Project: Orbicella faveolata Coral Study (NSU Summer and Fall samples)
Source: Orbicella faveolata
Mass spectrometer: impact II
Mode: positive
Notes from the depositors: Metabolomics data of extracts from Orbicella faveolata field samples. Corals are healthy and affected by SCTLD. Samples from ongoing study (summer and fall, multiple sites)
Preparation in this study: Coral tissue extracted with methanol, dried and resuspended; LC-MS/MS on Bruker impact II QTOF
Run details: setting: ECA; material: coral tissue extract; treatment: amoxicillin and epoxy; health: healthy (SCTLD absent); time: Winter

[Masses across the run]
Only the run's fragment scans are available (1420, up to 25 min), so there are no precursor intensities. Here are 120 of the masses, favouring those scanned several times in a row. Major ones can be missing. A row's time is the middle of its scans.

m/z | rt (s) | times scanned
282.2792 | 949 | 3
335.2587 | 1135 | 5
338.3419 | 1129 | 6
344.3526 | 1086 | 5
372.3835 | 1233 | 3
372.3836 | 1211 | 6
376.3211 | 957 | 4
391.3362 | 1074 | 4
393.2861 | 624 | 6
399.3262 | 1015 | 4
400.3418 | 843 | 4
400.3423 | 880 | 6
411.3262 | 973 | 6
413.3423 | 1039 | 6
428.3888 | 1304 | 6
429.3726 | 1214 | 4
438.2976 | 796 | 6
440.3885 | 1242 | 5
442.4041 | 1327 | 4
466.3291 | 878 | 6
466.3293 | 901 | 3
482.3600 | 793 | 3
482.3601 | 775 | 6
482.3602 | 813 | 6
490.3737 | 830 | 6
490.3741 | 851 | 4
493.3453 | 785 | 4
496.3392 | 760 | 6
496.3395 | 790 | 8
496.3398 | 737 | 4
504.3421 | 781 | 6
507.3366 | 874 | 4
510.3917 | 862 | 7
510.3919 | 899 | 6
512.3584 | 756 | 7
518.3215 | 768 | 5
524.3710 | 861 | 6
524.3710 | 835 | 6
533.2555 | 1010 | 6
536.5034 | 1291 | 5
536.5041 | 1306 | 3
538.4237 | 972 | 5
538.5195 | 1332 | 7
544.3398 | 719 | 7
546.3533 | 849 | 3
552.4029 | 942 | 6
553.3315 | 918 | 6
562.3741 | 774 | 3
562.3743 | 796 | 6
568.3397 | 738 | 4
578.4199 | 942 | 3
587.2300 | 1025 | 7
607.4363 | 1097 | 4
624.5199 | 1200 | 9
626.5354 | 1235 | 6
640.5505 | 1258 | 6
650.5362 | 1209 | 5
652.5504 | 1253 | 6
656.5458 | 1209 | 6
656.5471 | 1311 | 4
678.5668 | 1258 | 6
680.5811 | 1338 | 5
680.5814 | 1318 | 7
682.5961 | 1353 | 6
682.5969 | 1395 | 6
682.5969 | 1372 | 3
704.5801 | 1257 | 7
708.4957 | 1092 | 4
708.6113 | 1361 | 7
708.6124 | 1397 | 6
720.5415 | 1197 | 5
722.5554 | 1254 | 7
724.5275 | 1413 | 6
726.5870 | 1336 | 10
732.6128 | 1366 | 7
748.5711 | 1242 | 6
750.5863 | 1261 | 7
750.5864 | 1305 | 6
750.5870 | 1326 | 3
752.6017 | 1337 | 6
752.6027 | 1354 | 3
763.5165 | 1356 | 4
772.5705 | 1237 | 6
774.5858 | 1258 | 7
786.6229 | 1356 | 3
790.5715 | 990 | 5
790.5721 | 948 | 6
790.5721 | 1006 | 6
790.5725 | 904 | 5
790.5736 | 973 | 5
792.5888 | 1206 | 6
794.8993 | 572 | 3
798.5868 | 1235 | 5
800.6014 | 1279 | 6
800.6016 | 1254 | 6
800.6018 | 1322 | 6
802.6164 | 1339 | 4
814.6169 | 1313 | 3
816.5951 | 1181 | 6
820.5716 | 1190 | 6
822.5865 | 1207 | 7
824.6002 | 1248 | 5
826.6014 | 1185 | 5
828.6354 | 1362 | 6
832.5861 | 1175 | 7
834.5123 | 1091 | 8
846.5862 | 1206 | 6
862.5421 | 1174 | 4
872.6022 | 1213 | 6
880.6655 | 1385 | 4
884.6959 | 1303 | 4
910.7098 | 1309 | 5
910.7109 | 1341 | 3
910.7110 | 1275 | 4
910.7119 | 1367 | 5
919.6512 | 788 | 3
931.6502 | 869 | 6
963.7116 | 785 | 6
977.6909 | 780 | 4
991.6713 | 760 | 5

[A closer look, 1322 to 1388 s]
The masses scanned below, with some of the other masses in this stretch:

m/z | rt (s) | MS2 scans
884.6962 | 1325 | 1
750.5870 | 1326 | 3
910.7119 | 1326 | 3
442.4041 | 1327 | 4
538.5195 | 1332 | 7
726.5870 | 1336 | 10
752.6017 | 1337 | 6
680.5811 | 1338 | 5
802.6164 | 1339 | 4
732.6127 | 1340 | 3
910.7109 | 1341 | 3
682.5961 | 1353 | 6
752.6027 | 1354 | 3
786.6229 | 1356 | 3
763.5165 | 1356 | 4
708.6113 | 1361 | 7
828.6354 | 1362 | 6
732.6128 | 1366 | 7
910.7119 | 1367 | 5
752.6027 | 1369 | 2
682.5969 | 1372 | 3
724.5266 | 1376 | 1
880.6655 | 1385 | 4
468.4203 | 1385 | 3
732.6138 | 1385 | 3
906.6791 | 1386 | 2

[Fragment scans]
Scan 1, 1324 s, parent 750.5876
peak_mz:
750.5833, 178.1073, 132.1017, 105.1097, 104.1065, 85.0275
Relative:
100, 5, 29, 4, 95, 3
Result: Composition C44H80NO8+; not identified further.
Peak formulas, by exact mass: 104.1065: C5H14NO+ | 132.1017: C6H14NO2+ | 178.1073: C7H16NO4+ | 750.5833: C44H80NO8+ precursor

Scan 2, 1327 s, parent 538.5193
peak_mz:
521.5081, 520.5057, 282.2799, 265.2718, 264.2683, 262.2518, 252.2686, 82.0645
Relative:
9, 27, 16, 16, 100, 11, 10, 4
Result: Lipid: Cer 18:1;O2/16:0 (C34H67NO3, [M+H]+).
Peak formulas, by exact mass: 252.2686: C17H34N+ | 262.2518: C18H32N+ | 264.2683: C18H34N+ | 282.2799: C18H36NO+ | 520.5057: C34H66NO2+ (H2O lost)

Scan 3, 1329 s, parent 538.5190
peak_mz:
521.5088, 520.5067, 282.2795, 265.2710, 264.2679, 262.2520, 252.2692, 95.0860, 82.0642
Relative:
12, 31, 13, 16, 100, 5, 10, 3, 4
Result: Lipid: Cer 18:1;O2/16:0 (C34H67NO3, [M+H]+).
Peak formulas, by exact mass: 82.0642: C5H8N+ | 252.2692: C17H34N+ | 262.2520: C18H32N+ | 264.2679: C18H34N+ | 282.2795: C18H36NO+ | 520.5067: C34H66NO2+ (H2O lost)

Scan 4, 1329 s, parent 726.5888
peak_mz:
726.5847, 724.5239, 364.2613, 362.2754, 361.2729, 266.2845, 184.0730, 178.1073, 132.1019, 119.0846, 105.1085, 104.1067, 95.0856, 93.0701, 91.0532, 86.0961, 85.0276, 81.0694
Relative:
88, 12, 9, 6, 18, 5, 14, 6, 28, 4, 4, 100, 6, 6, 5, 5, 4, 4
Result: Likely formula C42H79NO8 ([M+H]+, ion C42H80NO8+). Class: Glycerolipids.
Peak formulas, by exact mass: 81.0694: C6H9+ | 85.0276: C4H5O2+ | 86.0961: C5H12N+ | 91.0532: C7H7+ | 93.0701: C7H9+ | 95.0856: C7H11+ | 104.1067: C5H14NO+ | 119.0846: C9H11+ | 132.1019: C6H14NO2+ | 178.1073: C7H16NO4+ | 266.2845: C18H36N+ | 361.2729: C23H37O3+ | 364.2613: C25H34NO+ | 726.5847: C42H80NO8+ precursor

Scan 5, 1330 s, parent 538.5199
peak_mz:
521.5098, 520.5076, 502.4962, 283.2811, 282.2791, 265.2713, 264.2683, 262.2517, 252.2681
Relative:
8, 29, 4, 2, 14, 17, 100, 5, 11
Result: Cer 18:1;O2/16:0, C34H67NO3, [M+H]+; ceramide by its class-specific fragments.
Peak formulas, by exact mass: 252.2681: C17H34N+ | 262.2517: C18H32N+ | 264.2683: C18H34N+ | 282.2791: C18H36NO+ | 520.5076: C34H66NO2+ (H2O lost)

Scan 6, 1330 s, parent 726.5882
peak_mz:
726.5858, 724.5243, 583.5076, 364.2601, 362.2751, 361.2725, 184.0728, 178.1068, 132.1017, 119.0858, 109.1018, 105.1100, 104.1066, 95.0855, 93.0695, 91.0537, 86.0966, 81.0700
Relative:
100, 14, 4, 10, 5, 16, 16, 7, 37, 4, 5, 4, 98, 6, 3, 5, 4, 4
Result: Likely formula C42H79NO8 ([M+H]+, ion C42H80NO8+). Class: Glycerolipids.
Peak formulas, by exact mass: 81.0700: C6H9+ | 86.0966: C5H12N+ | 91.0537: C7H7+ | 95.0855: C7H11+ | 104.1066: C5H14NO+ | 109.1018: C8H13+ | 132.1017: C6H14NO2+ | 178.1068: C7H16NO4+ | 361.2725: C23H37O3+ | 364.2601: C22H36O4+• | 583.5076: C39H67O3+ | 726.5858: C42H80NO8+ precursor

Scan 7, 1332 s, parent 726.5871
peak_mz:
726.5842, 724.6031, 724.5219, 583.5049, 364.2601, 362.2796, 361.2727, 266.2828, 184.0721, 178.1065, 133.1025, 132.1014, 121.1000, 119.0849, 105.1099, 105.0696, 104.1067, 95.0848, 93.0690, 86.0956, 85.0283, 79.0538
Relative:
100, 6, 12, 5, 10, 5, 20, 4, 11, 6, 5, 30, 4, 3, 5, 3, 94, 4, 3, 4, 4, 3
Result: Likely formula C42H79NO8 ([M+H]+, ion C42H80NO8+). Class: Glycerolipids.
Peak formulas, by exact mass: 85.0283: C4H5O2+ | 86.0956: C5H12N+ | 95.0848: C7H11+ | 104.1067: C5H14NO+ | 121.1000: C9H13+ | 132.1014: C6H14NO2+ | 178.1065: C7H16NO4+ | 266.2828: C18H36N+ | 361.2727: C23H37O3+ | 364.2601: C22H36O4+• | 583.5049: C39H67O3+ | 726.5842: C42H80NO8+ precursor

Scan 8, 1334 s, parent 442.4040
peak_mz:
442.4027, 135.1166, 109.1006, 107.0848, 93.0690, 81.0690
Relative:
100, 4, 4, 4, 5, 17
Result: Tentative composition C30H52NO+.
Peak formulas, by exact mass: 81.0690: C6H9+ | 93.0690: C7H9+ | 107.0848: C8H11+ | 109.1006: C8H13+ | 135.1166: C10H15+ | 442.4027: C30H52NO+ precursor

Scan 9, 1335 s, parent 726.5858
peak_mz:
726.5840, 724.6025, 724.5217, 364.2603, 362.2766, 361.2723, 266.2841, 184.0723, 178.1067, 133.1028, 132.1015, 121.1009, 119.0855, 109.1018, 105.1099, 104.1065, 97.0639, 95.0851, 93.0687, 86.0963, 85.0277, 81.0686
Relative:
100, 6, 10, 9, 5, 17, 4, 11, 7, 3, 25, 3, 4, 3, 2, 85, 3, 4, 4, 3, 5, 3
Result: Likely formula C42H79NO8 ([M+H]+, ion C42H80NO8+). Class: Glycerolipids.
Peak formulas, by exact mass: 85.0277: C4H5O2+ | 93.0687: C7H9+ | 95.0851: C7H11+ | 104.1065: C5H14NO+ | 119.0855: C9H11+ | 132.1015: C6H14NO2+ | 178.1067: C7H16NO4+ | 266.2841: C18H36N+ | 361.2723: C23H37O3+ | 364.2603: C22H36O4+• | 726.5840: C42H80NO8+ precursor

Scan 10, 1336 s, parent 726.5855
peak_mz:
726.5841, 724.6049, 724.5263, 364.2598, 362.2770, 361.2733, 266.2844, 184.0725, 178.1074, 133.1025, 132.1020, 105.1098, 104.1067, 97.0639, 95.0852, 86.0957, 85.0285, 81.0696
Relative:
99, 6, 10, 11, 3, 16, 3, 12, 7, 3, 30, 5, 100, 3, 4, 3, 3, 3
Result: Likely formula C42H79NO8 ([M+H]+, ion C42H80NO8+). Class: Glycerolipids.
Peak formulas, by exact mass: 95.0852: C7H11+ | 104.1067: C5H14NO+ | 132.1020: C6H14NO2+ | 178.1074: C7H16NO4+ | 361.2733: C23H37O3+ | 364.2598: C22H36O4+• | 726.5841: C42H80NO8+ precursor

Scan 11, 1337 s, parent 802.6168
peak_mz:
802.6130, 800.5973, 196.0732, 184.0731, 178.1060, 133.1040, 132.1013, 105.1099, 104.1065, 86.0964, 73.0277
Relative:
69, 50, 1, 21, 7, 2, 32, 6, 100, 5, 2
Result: Likely formula C48H83NO8 ([M+H]+, ion C48H84NO8+). Class: Glycerolipids.
Peak formulas, by exact mass: 86.0964: C5H12N+ | 104.1065: C5H14NO+ | 132.1013: C6H14NO2+ | 802.6130: C48H84NO8+ precursor

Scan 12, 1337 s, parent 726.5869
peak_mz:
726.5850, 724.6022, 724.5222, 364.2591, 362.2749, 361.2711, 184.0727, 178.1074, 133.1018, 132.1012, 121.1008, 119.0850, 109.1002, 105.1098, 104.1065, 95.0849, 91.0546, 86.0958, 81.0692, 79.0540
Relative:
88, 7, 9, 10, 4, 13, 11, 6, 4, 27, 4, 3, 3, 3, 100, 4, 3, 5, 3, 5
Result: Likely formula C42H79NO8 ([M+H]+, ion C42H80NO8+). Class: Glycerolipids.
Peak formulas, by exact mass: 79.0540: C6H7+ | 86.0958: C5H12N+ | 104.1065: C5H14NO+ | 132.1012: C6H14NO2+ | 178.1074: C7H16NO4+ | 364.2591: C22H36O4+• | 726.5850: C42H80NO8+ precursor

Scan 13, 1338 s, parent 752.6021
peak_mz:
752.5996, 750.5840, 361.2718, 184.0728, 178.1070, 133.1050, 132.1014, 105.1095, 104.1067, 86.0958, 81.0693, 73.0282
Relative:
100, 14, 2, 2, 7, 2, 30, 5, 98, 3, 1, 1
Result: Tentative composition C44H82NO8+.
Peak formulas, by exact mass: 104.1067: C5H14NO+ | 132.1014: C6H14NO2+ | 178.1070: C7H16NO4+ | 752.5996: C44H82NO8+ precursor

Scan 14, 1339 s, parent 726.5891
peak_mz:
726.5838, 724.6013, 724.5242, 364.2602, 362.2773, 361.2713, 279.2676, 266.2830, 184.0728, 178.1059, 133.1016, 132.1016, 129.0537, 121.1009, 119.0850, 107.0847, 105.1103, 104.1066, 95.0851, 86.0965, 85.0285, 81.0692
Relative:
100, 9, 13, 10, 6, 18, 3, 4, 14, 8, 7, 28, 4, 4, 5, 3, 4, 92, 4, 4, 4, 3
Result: Likely formula C42H79NO8 ([M+H]+, ion C42H80NO8+). Class: Glycerolipids.
Peak formulas, by exact mass: 85.0285: C4H5O2+ | 86.0965: C5H12N+ | 95.0851: C7H11+ | 104.1066: C5H14NO+ | 119.0850: C9H11+ | 129.0537: C6H9O3+ | 132.1016: C6H14NO2+ | 133.1016: C10H13+ | 361.2713: C23H37O3+ | 364.2602: C22H36O4+• | 726.5838: C42H80NO8+ precursor

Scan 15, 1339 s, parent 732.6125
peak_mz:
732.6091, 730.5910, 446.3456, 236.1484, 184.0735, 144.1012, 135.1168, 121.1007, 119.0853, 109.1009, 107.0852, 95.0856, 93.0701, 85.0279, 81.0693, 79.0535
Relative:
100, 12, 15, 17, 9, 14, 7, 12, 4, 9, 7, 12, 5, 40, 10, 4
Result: Formula only (level 4): ion C45H82NO6+; adduct uncertain.
Peak formulas, by exact mass: 79.0535: C6H7+ | 81.0693: C6H9+ | 85.0279: C4H5O2+ | 93.0701: C7H9+ | 95.0856: C7H11+ | 107.0852: C8H11+ | 109.1009: C8H13+ | 119.0853: C9H11+ | 121.1007: C9H13+ | 135.1168: C10H15+ | 236.1484: C10H22NO5+ | 446.3456: C24H48NO6+ | 732.6091: C45H82NO6+ precursor

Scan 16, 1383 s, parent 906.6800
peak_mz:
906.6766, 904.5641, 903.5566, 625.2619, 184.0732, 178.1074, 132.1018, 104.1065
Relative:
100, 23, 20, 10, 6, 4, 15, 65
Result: Small ions: 132.1018 C6H14NO2+, 104.1065 C5H14NO+. Possible markers: 104.1065 (choline). No formula scored well. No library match.

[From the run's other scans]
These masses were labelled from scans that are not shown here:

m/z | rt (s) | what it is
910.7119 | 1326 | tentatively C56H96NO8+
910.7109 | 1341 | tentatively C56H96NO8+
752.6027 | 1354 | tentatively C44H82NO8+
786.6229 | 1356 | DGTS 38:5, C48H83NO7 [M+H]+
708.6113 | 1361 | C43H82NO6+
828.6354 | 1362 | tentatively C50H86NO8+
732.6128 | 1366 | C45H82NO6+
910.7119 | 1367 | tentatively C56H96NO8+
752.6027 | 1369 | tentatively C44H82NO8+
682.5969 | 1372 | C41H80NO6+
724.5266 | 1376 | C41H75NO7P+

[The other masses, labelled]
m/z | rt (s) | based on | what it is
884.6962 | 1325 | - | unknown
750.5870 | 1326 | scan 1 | C44H80NO8+
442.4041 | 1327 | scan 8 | tentatively C30H52NO+
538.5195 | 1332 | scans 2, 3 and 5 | Cer 18:1;O2/16:0, C34H67NO3 [M+H]+
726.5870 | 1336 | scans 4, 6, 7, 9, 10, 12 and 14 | probably C42H79NO8 [M+H]+
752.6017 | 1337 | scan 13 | tentatively C44H82NO8+
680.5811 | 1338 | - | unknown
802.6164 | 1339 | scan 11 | probably C48H83NO8 [M+H]+
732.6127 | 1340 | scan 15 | C45H82NO6+
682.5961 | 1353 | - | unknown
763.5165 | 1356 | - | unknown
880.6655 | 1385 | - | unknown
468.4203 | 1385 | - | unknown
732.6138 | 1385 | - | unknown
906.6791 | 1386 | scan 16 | unknown